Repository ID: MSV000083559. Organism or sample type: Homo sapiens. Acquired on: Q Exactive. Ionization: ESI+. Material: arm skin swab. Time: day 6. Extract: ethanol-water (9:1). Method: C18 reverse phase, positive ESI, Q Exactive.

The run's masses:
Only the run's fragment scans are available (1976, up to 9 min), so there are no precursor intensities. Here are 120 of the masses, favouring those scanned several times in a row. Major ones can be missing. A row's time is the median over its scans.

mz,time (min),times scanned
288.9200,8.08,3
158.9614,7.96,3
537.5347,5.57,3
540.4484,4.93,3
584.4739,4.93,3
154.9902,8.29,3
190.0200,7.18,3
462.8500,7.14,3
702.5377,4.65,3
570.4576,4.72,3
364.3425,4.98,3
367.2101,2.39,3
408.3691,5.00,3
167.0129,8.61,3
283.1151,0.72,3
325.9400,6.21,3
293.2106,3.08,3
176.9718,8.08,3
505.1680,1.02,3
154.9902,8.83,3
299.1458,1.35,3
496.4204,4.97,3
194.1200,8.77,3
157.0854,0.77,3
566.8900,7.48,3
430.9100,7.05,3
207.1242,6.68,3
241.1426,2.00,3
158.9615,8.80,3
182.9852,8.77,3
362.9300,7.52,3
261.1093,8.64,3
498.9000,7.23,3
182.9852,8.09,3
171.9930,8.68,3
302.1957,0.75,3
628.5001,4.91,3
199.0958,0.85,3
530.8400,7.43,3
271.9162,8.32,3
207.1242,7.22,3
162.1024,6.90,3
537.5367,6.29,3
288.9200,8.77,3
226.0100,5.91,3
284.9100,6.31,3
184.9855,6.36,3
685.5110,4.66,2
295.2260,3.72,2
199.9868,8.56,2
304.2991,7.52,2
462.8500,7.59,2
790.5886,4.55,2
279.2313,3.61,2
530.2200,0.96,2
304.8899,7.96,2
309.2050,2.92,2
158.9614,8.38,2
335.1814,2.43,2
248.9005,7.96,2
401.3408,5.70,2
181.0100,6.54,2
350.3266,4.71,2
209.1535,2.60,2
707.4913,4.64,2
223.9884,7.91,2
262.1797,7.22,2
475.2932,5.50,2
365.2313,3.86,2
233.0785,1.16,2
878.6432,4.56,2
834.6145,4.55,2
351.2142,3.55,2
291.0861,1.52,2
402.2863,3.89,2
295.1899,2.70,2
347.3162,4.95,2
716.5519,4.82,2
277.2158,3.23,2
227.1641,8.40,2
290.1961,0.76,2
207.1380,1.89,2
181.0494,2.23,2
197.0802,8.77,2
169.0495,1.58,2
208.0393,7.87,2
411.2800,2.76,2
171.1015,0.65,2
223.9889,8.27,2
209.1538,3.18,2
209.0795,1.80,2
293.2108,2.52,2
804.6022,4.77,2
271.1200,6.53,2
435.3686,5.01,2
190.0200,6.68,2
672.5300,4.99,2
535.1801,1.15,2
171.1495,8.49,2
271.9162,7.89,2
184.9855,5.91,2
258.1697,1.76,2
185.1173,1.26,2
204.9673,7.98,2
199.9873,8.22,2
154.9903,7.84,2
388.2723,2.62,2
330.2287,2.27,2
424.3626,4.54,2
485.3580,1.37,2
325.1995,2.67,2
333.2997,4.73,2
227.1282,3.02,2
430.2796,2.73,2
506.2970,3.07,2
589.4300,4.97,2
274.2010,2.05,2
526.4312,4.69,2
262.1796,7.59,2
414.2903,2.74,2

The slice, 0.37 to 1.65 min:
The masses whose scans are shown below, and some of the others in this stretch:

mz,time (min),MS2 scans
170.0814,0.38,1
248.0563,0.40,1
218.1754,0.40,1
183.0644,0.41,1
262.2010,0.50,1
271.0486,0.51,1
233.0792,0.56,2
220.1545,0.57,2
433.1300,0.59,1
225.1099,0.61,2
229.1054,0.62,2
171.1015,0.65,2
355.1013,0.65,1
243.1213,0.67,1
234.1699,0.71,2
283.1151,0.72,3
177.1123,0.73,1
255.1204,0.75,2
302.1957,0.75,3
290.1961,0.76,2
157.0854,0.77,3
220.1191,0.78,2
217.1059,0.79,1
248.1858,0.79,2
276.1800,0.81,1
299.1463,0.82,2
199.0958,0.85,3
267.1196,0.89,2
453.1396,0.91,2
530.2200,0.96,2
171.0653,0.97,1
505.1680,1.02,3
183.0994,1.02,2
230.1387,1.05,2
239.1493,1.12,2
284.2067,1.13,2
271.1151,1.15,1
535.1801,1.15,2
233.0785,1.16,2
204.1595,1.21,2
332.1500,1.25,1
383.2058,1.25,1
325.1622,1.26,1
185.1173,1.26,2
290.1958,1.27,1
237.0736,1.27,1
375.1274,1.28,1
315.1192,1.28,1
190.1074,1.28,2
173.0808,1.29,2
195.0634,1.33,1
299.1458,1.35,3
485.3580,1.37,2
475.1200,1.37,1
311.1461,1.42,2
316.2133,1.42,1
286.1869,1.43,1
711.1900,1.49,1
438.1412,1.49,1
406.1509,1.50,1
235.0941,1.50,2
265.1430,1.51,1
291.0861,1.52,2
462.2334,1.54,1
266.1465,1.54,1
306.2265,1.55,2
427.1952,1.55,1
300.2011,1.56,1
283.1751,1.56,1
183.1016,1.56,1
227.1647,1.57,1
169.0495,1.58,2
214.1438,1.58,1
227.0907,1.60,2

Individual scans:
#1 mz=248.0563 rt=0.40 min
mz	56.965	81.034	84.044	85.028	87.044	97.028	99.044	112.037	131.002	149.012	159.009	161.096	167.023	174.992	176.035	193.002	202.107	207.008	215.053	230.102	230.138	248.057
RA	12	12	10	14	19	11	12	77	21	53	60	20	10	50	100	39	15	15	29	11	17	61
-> Low-mass fragments fit 85.028 C4H5O2+, 84.044 C4H6NO+.

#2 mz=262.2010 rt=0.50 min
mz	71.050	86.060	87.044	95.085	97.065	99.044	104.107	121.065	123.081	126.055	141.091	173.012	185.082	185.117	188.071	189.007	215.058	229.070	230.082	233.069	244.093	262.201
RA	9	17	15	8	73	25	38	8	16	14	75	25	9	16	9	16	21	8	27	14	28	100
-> C13H28NO4+; most likely C13H28NO4 as [M]+. No structure assigned.
Fragment ions: 71.050 C4H7O+ | 86.060 C4H8NO+ | 87.044 C4H7O2+ | 95.085 C7H11+ | 97.065 C6H9O+ | 99.044 C5H7O2+ | 104.107 C5H14NO+ | 121.065 C8H9O+ | 126.055 C6H8NO2+ | 141.091 C8H13O2+ | 185.117 C10H17O3+ | 262.201 C13H28NO4+ precursor

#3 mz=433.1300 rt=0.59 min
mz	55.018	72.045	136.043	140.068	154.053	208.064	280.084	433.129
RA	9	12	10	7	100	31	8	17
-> C14H29N2O9S2+; most likely C14H28N2O9S2 as [M+H]+. No structure assigned.
Ranked candidates for C14H28N2O9S2 [M+H]+: CC(C)(CS(=O)(=O)O)NC(=O)CCOCCC(=O)NC(C)(C)CS(=O)(=O)O (in silico), p=13% | none of these, p=87%
Fragment ions: 55.018 C3H3O+ | 72.045 C3H6NO+ | 136.043 C4H10NO2S+ | 154.053 C4H12NO3S+ | 208.064 C7H14NO4S+ | 280.084 C10H18NO6S+ | 433.129 C14H29N2O9S2+ precursor

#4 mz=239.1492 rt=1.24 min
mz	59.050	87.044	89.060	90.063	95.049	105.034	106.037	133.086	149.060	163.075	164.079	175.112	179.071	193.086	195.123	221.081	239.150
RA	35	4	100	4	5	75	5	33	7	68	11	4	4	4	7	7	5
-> Tentatively pentaethylene glycol, OCCOCCOCCOCCOCCO or a related isomer (C10H22O6, [M+H]+).
Ranked candidates for C10H22O6 [M+H]+: pentaethylene glycol, OCCOCCOCCOCCOCCO, p=26% | none of these, p=74%
Fragment ions: 59.050 C3H7O+ | 87.044 C4H7O2+ | 89.060 C4H9O2+ | 95.049 C6H7O+ | 105.034 C7H5O+ | 133.086 C6H13O3+ | 195.123 C8H19O5+ | 239.150 C10H23O6+ precursor

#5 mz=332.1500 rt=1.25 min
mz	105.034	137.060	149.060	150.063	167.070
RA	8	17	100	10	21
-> [M+NH4]+ of C18H18O5; best candidate, uncertain: Diethylene glycol dibenzoate, O=C(OCCOCCOC(=O)c1ccccc1)c1ccccc1. Likely class: Benzene and substituted derivatives.
Ranked candidates for C18H18O5 [M+NH4]+: Diethylene glycol dibenzoate, O=C(OCCOCCOC(=O)c1ccccc1)c1ccccc1, p=68% | none of these, p=32%
Fragment ions: 105.034 C7H5O+ | 137.060 C8H9O2+ | 149.060 C9H9O2+ | 167.070 C9H11O3+

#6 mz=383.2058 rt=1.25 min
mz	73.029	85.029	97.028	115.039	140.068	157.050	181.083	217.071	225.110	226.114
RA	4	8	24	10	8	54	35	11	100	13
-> Best ion formula, uncertain: C18H32NaO7+. The call may need more than this one scan.
Fragment ions: 85.029 C4H5O2+ | 97.028 C5H5O2+ | 115.039 C5H7O3+ | 157.050 C7H9O4+ | 181.083 C8H14NaO3+ | 217.071 C9H13O6+ | 225.110 C10H18NaO4+

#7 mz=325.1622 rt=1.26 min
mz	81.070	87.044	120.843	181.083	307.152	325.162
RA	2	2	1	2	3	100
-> Best ion formula, uncertain: C15H26NaO6+.
Fragment ions: 81.070 C6H9+ | 87.044 C4H7O2+ | 181.083 C8H14NaO3+ | 307.152 C15H24NaO5+ | 325.162 C15H26NaO6+ precursor

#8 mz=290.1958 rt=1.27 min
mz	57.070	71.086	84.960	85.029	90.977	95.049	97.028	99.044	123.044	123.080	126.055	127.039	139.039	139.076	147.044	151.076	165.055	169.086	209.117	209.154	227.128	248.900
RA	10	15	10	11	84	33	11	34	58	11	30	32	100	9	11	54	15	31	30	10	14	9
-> Best ion formula, uncertain: C14H28NO5+. This scan alone may not settle the call.
Fragment ions: 57.070 C4H9+ | 71.086 C5H11+ | 85.029 C4H5O2+ | 95.049 C6H7O+ | 97.028 C5H5O2+ | 99.044 C5H7O2+ | 123.044 C7H7O2+ | 126.055 C6H8NO2+ | 127.039 C6H7O3+ | 139.039 C7H7O3+ | 139.076 C8H11O2+ | 147.044 C9H7O2+ | 151.076 C9H11O2+ | 209.117 C12H17O3+ | 209.154 C13H21O2+ | 227.128 C12H19O4+

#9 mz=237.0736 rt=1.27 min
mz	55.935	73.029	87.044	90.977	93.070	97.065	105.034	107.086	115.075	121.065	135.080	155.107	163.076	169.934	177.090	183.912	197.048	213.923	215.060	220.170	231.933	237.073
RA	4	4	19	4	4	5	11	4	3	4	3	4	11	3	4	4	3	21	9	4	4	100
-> Best ion formula, uncertain: C10H14NaO5+. This scan alone may not settle the call.

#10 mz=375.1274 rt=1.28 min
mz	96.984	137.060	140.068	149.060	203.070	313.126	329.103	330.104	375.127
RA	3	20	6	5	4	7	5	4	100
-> C14H24NaO10+; most likely C14H24O10 as [M+Na]+. No structure assigned. This scan alone may not settle the call.
Ranked candidates for C14H24O10 [M+Na]+: CCOC1OC(COC(=O)CC(C)(O)CC(=O)O)C(O)C(O)C1O, p=8% | CCOC1OC(CO)C(OC(=O)CC(C)(O)CC(=O)O)C(O)C1O, p=3% | none of these, p=89%
Fragment ions: 137.060 C8H9O2+ | 149.060 C9H9O2+ | 203.070 C12H11O3+ | 313.126 C13H22NaO7+ | 375.127 C14H24NaO10+ precursor

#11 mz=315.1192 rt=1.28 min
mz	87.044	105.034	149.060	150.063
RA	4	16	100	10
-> Candidate ion formulas, none certain: C13H19N2O7+, score 0.43.

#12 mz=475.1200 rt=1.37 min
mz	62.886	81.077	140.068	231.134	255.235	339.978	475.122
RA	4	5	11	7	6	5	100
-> Ion formula C21H24NaO11+; adduct and structure open. Another ion of the same compound would help confirm this.

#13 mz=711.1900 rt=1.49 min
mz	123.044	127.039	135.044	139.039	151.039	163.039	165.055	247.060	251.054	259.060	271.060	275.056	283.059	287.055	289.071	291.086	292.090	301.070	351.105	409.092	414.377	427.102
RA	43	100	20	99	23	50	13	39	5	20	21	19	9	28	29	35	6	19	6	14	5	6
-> C35H35O16+; most likely C35H34O16 as [M+H]+. No structure assigned. Likely class: Flavonoids.
Ranked candidates for C35H34O16 [M+H]+: Oc1cc(O)c2c(c1)OC(c1ccc(O)c(O)c1)C(OC1OCC(O)C(O)C1O)C2c1c(O)cc(O)c2c1OC(c1ccc(O)c(O)c1)C(O)C2 (in silico), p=16% | Oc1cc(O)c2c(c1)OC(c1ccc(O)c(O)c1)C(O)C2c1c(OC2OCC(O)C(O)C2O)cc(O)c2c1OC(c1ccc(O)c(O)c1)C(O)C2, p=6% | none of these, p=78%
Fragment ions: 123.044 C7H7O2+ | 127.039 C6H7O3+ | 135.044 C8H7O2+ | 139.039 C7H7O3+ | 151.039 C8H7O3+ | 163.039 C9H7O3+ | 165.055 C9H9O3+ | 247.060 C13H11O5+ | 251.054 C12H11O6+ | 259.060 C14H11O5+ | 271.060 C15H11O5+ | 275.056 C14H11O6+ | 283.059 C16H11O5+ | 287.055 C15H11O6+ | 289.071 C15H13O6+ | 291.086 C15H15O6+ | 301.070 C16H13O6+ | 409.092 C22H17O8+ | 427.102 C22H19O9+

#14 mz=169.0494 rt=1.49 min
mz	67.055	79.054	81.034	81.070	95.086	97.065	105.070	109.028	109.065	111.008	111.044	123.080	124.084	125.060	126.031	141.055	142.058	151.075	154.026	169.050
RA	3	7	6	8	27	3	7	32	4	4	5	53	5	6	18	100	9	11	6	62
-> C8H9O4+; most likely C8H8O4 as [M+H]+. No structure assigned.
Ranked candidates for C8H8O4 [M+H]+: 2,6-Dimethoxyquinone, COC1=CC(=O)C=C(OC)C1=O, p=18% | 2,5-Dimethoxy-1,4-benzoquinone, COC1=CC(=O)C(OC)=CC1=O, p=14% | 4,5-dimethoxycyclohexa-3,5-diene-1,2-dione, COC1=CC(=O)C(=O)C=C1OC, p=5% | 3,5-dimethoxycyclohexa-3,5-diene-1,2-dione, COC1=CC(=O)C(=O)C(OC)=C1, p=4% | none of these, p=59%
Fragment ions: 79.054 C6H7+ | 81.034 C5H5O+ | 81.070 C6H9+ | 109.028 C6H5O2+ | 111.044 C6H7O2+ | 125.060 C7H9O2+ | 126.031 C6H6O3+• | 141.055 C7H9O3+ | 169.050 C8H9O4+ precursor

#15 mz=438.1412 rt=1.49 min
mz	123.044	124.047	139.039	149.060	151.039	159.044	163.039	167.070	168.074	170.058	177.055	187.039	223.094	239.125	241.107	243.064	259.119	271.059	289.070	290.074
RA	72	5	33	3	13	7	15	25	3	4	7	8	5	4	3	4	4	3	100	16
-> C20H24NO10+; most likely C20H20O10 as [M+NH4]+. No structure assigned. Likely class: Flavonoids.
Fragment ions: 123.044 C7H7O2+ | 139.039 C7H7O3+ | 151.039 C8H7O3+ | 159.044 C10H7O2+ | 163.039 C9H7O3+ | 167.070 C9H11O3+ | 177.055 C10H9O3+ | 187.039 C11H7O3+ | 243.064 C14H11O4+ | 259.119 C12H19O6+ | 289.070 C15H13O6+

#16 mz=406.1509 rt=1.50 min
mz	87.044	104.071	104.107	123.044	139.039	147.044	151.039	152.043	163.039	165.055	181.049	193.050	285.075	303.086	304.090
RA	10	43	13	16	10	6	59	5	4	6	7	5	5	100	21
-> C20H24NO8+; most likely C20H23NO8 as [M+H]+. No structure assigned. Likely class: Flavonoids.
Ranked candidates for C20H23NO8 [M+H]+: O=C(O)CCCNCc1c(O)cc(O)c2c1OC(c1ccc(O)c(O)c1)C(O)C2 (in silico), p=20% | none of these, p=80%
Fragment ions: 87.044 C4H7O2+ | 104.071 C4H10NO2+ | 104.107 C5H14NO+ | 123.044 C7H7O2+ | 139.039 C7H7O3+ | 147.044 C9H7O2+ | 151.039 C8H7O3+ | 165.055 C9H9O3+ | 181.049 C9H9O4+ | 193.050 C10H9O4+ | 285.075 C16H13O5+ | 303.086 C16H15O6+

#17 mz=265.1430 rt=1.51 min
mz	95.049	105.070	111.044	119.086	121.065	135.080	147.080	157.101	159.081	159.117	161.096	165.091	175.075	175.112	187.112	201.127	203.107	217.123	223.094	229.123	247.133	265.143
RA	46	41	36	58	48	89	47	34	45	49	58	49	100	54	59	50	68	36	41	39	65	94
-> Ion formula C15H21O4+; adduct and structure open.
Fragment ions: 95.049 C6H7O+ | 105.070 C8H9+ | 111.044 C6H7O2+ | 119.086 C9H11+ | 121.065 C8H9O+ | 135.080 C9H11O+ | 147.080 C10H11O+ | 157.101 C12H13+ | 159.081 C11H11O+ | 159.117 C12H15+ | 161.096 C11H13O+ | 165.091 C10H13O2+ | 175.075 C11H11O2+ | 175.112 C12H15O+ | 187.112 C13H15O+ | 201.127 C14H17O+ | 203.107 C13H15O2+ | 217.123 C14H17O2+ | 229.123 C15H17O2+ | 247.133 C15H19O3+ | 265.143 C15H21O4+ precursor

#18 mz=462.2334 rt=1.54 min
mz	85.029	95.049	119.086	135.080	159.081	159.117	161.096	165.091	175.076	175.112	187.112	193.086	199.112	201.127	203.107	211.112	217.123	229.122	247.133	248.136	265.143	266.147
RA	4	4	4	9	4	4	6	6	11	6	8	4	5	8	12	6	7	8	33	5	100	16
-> C21H36NO10+; most likely C21H32O10 as [M+NH4]+. No structure assigned. Likely class: Prenol lipids.
Ranked candidates for C21H32O10 [M+NH4]+: dihydrophaseic acid 4-O-glucoside, CC(C=CC1(O)C2(C)COC1(C)CC(OC1OC(CO)C(O)C(O)C1O)C2)=CC(=O)O, p=28% | CC1C2(OC3OC(CO)C(O)C(O)C3O)CC34CC(=O)OC3(CC(O)C4C)C1(C)CO2, p=5% | none of these, p=67%
Fragment ions: 119.086 C9H11+ | 135.080 C9H11O+ | 159.117 C12H15+ | 161.096 C11H13O+ | 165.091 C10H13O2+ | 175.076 C11H11O2+ | 175.112 C12H15O+ | 187.112 C13H15O+ | 193.086 C11H13O3+ | 199.112 C14H15O+ | 201.127 C14H17O+ | 203.107 C13H15O2+ | 211.112 C15H15O+ | 217.123 C14H17O2+ | 229.122 C15H17O2+ | 247.133 C15H19O3+ | 265.143 C15H21O4+

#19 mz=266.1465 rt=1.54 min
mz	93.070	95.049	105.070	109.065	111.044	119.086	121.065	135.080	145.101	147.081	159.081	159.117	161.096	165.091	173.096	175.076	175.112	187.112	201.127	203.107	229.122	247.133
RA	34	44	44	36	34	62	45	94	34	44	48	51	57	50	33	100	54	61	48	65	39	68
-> Best ion formula, uncertain: C15H21O4+. The selected precursor is its M+1 isotope peak.

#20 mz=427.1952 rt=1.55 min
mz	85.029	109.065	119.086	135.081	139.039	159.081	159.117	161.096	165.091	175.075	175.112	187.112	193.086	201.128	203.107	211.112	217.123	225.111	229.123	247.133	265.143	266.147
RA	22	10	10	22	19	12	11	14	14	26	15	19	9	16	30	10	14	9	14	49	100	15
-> Elutes with scan 18, and the two masses fit one molecule, C21H32O10, as [M+NH4]+ there and [M+H-H2O]+ here. The ion is then C21H31O9+.
Fragment ions: 85.029 C4H5O2+ | 109.065 C7H9O+ | 119.086 C9H11+ | 135.081 C9H11O+ | 139.039 C7H7O3+ | 159.081 C11H11O+ | 159.117 C12H15+ | 161.096 C11H13O+ | 165.091 C10H13O2+ | 175.075 C11H11O2+ | 175.112 C12H15O+ | 187.112 C13H15O+ | 193.086 C11H13O3+ | 201.128 C14H17O+ | 203.107 C13H15O2+ | 211.112 C15H15O+ | 217.123 C14H17O2+ | 225.111 C12H17O4+ | 229.123 C15H17O2+ | 247.133 C15H19O3+ | 265.143 C15H21O4+

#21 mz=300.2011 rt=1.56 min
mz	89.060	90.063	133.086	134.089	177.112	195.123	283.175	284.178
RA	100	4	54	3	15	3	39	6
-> Hexaethylene glycol, OCCOCCOCCOCCOCCOCCO; C12H26O7, [M+NH4]+. No standard was run.
Ranked candidates for C12H26O7 [M+NH4]+: Hexaethylene glycol, OCCOCCOCCOCCOCCOCCO, p=94% | none of these, p=6%
Fragment ions: 89.060 C4H9O2+ | 133.086 C6H13O3+ | 283.175 C12H27O7+

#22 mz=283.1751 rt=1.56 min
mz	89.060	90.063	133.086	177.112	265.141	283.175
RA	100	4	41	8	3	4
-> Comes out with scan 21, and together they fit one molecule, C12H26O7, as [M+NH4]+ there and [M+H]+ here. [M+H]+ of Hexaethylene glycol (C12H26O7); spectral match. OCCOCCOCCOCCOCCOCCO.
Fragment ions: 89.060 C4H9O2+ | 133.086 C6H13O3+ | 177.112 C8H17O4+ | 283.175 C12H27O7+ precursor

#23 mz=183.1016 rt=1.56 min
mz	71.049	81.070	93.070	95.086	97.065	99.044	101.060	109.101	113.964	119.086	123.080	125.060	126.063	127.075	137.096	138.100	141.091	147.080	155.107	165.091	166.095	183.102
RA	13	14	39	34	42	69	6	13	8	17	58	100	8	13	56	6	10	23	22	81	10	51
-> Ion formula C10H15O3+; adduct and structure open.
Fragment ions: 71.049 C4H7O+ | 81.070 C6H9+ | 93.070 C7H9+ | 95.086 C7H11+ | 97.065 C6H9O+ | 99.044 C5H7O2+ | 101.060 C5H9O2+ | 109.101 C8H13+ | 119.086 C9H11+ | 125.060 C7H9O2+ | 127.075 C7H11O2+ | 137.096 C9H13O+ | 141.091 C8H13O2+ | 147.080 C10H11O+ | 155.107 C9H15O2+ | 165.091 C10H13O2+ | 183.102 C10H15O3+ precursor

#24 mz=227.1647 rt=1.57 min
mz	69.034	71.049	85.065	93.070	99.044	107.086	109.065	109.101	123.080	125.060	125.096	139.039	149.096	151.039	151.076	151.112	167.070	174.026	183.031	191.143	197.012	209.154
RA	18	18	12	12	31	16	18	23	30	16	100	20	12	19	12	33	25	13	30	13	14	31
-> C13H23O3+; most likely C13H22O3 as [M+H]+. No structure assigned.
Fragment ions: 69.034 C4H5O+ | 71.049 C4H7O+ | 85.065 C5H9O+ | 93.070 C7H9+ | 99.044 C5H7O2+ | 107.086 C8H11+ | 109.065 C7H9O+ | 109.101 C8H13+ | 125.060 C7H9O2+ | 125.096 C8H13O+ | 149.096 C10H13O+ | 151.112 C10H15O+ | 191.143 C13H19O+ | 209.154 C13H21O2+

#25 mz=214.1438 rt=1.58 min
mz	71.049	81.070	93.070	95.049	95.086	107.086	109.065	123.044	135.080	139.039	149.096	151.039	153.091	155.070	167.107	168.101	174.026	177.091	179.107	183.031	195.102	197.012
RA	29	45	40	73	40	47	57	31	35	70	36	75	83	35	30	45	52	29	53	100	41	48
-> Ion formula C11H20NO3+; adduct and structure open.
Fragment ions: 71.049 C4H7O+ | 81.070 C6H9+ | 93.070 C7H9+ | 95.049 C6H7O+ | 95.086 C7H11+ | 107.086 C8H11+ | 109.065 C7H9O+ | 135.080 C9H11O+ | 149.096 C10H13O+ | 153.091 C9H13O2+ | 155.070 C8H11O3+ | 167.107 C10H15O2+ | 168.101 C9H14NO2+ | 179.107 C11H15O2+

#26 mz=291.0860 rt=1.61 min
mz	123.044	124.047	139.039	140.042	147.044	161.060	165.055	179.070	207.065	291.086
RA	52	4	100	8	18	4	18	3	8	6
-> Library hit: epicatechin; C15H14O6; [M+H]+; c1c(O)cc2c(c1O)CC(O)C(c1ccc(O)c(O)c1)O2. Could also be 3`,4,4`,5,7-Pentahydroxyflavan (Oc1cc(O)c2c(c1)OC(c1ccc(O)c(O)c1)CC2O). (Phenylpropanoids and polyketides / Flavonoids).
Fragment ions: 123.044 C7H7O2+ | 139.039 C7H7O3+ | 147.044 C9H7O2+ | 161.060 C10H9O2+ | 165.055 C9H9O3+ | 179.070 C10H11O3+ | 207.065 C11H11O4+ | 291.086 C15H15O6+ precursor

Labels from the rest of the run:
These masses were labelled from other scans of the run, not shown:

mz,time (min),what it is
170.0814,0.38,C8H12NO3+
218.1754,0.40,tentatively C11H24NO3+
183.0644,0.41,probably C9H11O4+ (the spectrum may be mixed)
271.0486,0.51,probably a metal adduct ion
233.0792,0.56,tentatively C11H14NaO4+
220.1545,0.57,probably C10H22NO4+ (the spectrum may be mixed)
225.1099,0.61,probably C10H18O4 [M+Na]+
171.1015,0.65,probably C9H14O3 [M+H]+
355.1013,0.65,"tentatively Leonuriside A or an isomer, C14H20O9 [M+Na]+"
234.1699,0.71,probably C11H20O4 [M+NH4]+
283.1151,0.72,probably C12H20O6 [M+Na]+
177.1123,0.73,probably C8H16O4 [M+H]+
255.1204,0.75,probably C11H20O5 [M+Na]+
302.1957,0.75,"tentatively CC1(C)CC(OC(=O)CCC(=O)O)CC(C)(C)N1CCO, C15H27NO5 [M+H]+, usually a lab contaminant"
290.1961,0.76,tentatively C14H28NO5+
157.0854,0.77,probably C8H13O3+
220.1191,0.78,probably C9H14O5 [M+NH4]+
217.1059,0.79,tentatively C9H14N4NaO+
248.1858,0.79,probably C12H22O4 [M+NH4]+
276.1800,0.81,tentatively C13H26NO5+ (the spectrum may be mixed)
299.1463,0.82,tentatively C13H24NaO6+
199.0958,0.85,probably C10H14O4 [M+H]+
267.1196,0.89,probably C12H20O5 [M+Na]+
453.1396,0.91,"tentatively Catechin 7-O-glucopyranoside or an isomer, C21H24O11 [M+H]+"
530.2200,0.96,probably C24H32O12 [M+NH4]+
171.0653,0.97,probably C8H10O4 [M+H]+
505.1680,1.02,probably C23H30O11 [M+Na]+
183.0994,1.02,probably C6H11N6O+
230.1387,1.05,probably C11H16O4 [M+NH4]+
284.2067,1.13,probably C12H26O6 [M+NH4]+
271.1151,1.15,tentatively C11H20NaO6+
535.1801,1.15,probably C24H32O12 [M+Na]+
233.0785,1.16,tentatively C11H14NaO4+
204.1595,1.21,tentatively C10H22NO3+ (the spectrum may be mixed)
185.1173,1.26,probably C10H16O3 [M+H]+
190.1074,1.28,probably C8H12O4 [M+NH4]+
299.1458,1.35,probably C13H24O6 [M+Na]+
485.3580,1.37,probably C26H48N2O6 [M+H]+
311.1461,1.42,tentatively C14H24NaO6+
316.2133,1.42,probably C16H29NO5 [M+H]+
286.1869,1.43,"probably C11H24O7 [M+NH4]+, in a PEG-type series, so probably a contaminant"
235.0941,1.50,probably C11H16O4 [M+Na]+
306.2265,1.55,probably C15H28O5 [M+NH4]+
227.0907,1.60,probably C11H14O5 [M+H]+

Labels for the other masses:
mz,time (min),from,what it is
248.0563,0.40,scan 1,unassigned
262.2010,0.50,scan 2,probably C13H28NO4 [M]+
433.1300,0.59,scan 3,probably C14H28N2O9S2 [M+H]+
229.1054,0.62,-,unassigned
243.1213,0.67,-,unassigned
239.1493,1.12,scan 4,"tentatively pentaethylene glycol or an isomer, C10H22O6 [M+H]+, usually a lab contaminant"
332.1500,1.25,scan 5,"tentatively Diethylene glycol dibenzoate, C18H18O5 [M+NH4]+, usually a lab contaminant"
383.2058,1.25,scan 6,tentatively C18H32NaO7+
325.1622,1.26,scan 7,tentatively C15H26NaO6+
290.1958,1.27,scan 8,tentatively C14H28NO5+
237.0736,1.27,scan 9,tentatively C10H14NaO5+
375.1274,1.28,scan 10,probably C14H24O10 [M+Na]+
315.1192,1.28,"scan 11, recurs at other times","unassigned (perhaps background, or a peak's tail)"
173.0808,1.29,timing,probably [M+H]+ of the molecule that gives 190.1074 (C8H12O4)
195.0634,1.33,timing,probably [M+Na]+ of the molecule that gives 190.1074 (C8H12O4)
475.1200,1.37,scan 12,probably C21H24NaO11+
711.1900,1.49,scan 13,probably C35H34O16 [M+H]+
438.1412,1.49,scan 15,probably C20H20O10 [M+NH4]+
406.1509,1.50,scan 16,probably C20H23NO8 [M+H]+
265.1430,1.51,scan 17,C15H21O4+
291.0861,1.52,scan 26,"putatively epicatechin or an isomer, C15H14O6 [M+H]+"
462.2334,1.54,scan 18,probably C21H32O10 [M+NH4]+
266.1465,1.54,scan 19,perhaps an isotope peak of C15H21O4+
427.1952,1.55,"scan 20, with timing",probably [M+H-H2O]+ of the molecule that gives 462.2334 (C21H32O10)
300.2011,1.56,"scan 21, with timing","probably [M+NH4]+ of the molecule that gives 283.1751 (putatively Hexaethylene glycol), usually a lab contaminant"
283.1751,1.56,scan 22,"putatively Hexaethylene glycol, C12H26O7 [M+H]+, usually a lab contaminant"
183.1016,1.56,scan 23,C10H15O3+
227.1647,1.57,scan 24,probably C13H22O3 [M+H]+
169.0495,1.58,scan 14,probably C8H8O4 [M+H]+
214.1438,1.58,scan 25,C11H20NO3+

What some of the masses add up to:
- At 1.28 min, 3 masses probably come from one molecule, C8H12O4: 190.1074 [M+NH4]+, 173.0808 [M+H]+ and 195.0634 [M+Na]+.
- At 1.54 min, 2 masses probably come from one molecule, C21H32O10: 462.2334 [M+NH4]+ and 427.1952 [M+H-H2O]+.
- At 1.56 min, 2 masses probably come from one molecule, putatively Hexaethylene glycol (C12H26O7), usually a lab contaminant: 283.1751 [M+H]+ and 300.2011 [M+NH4]+.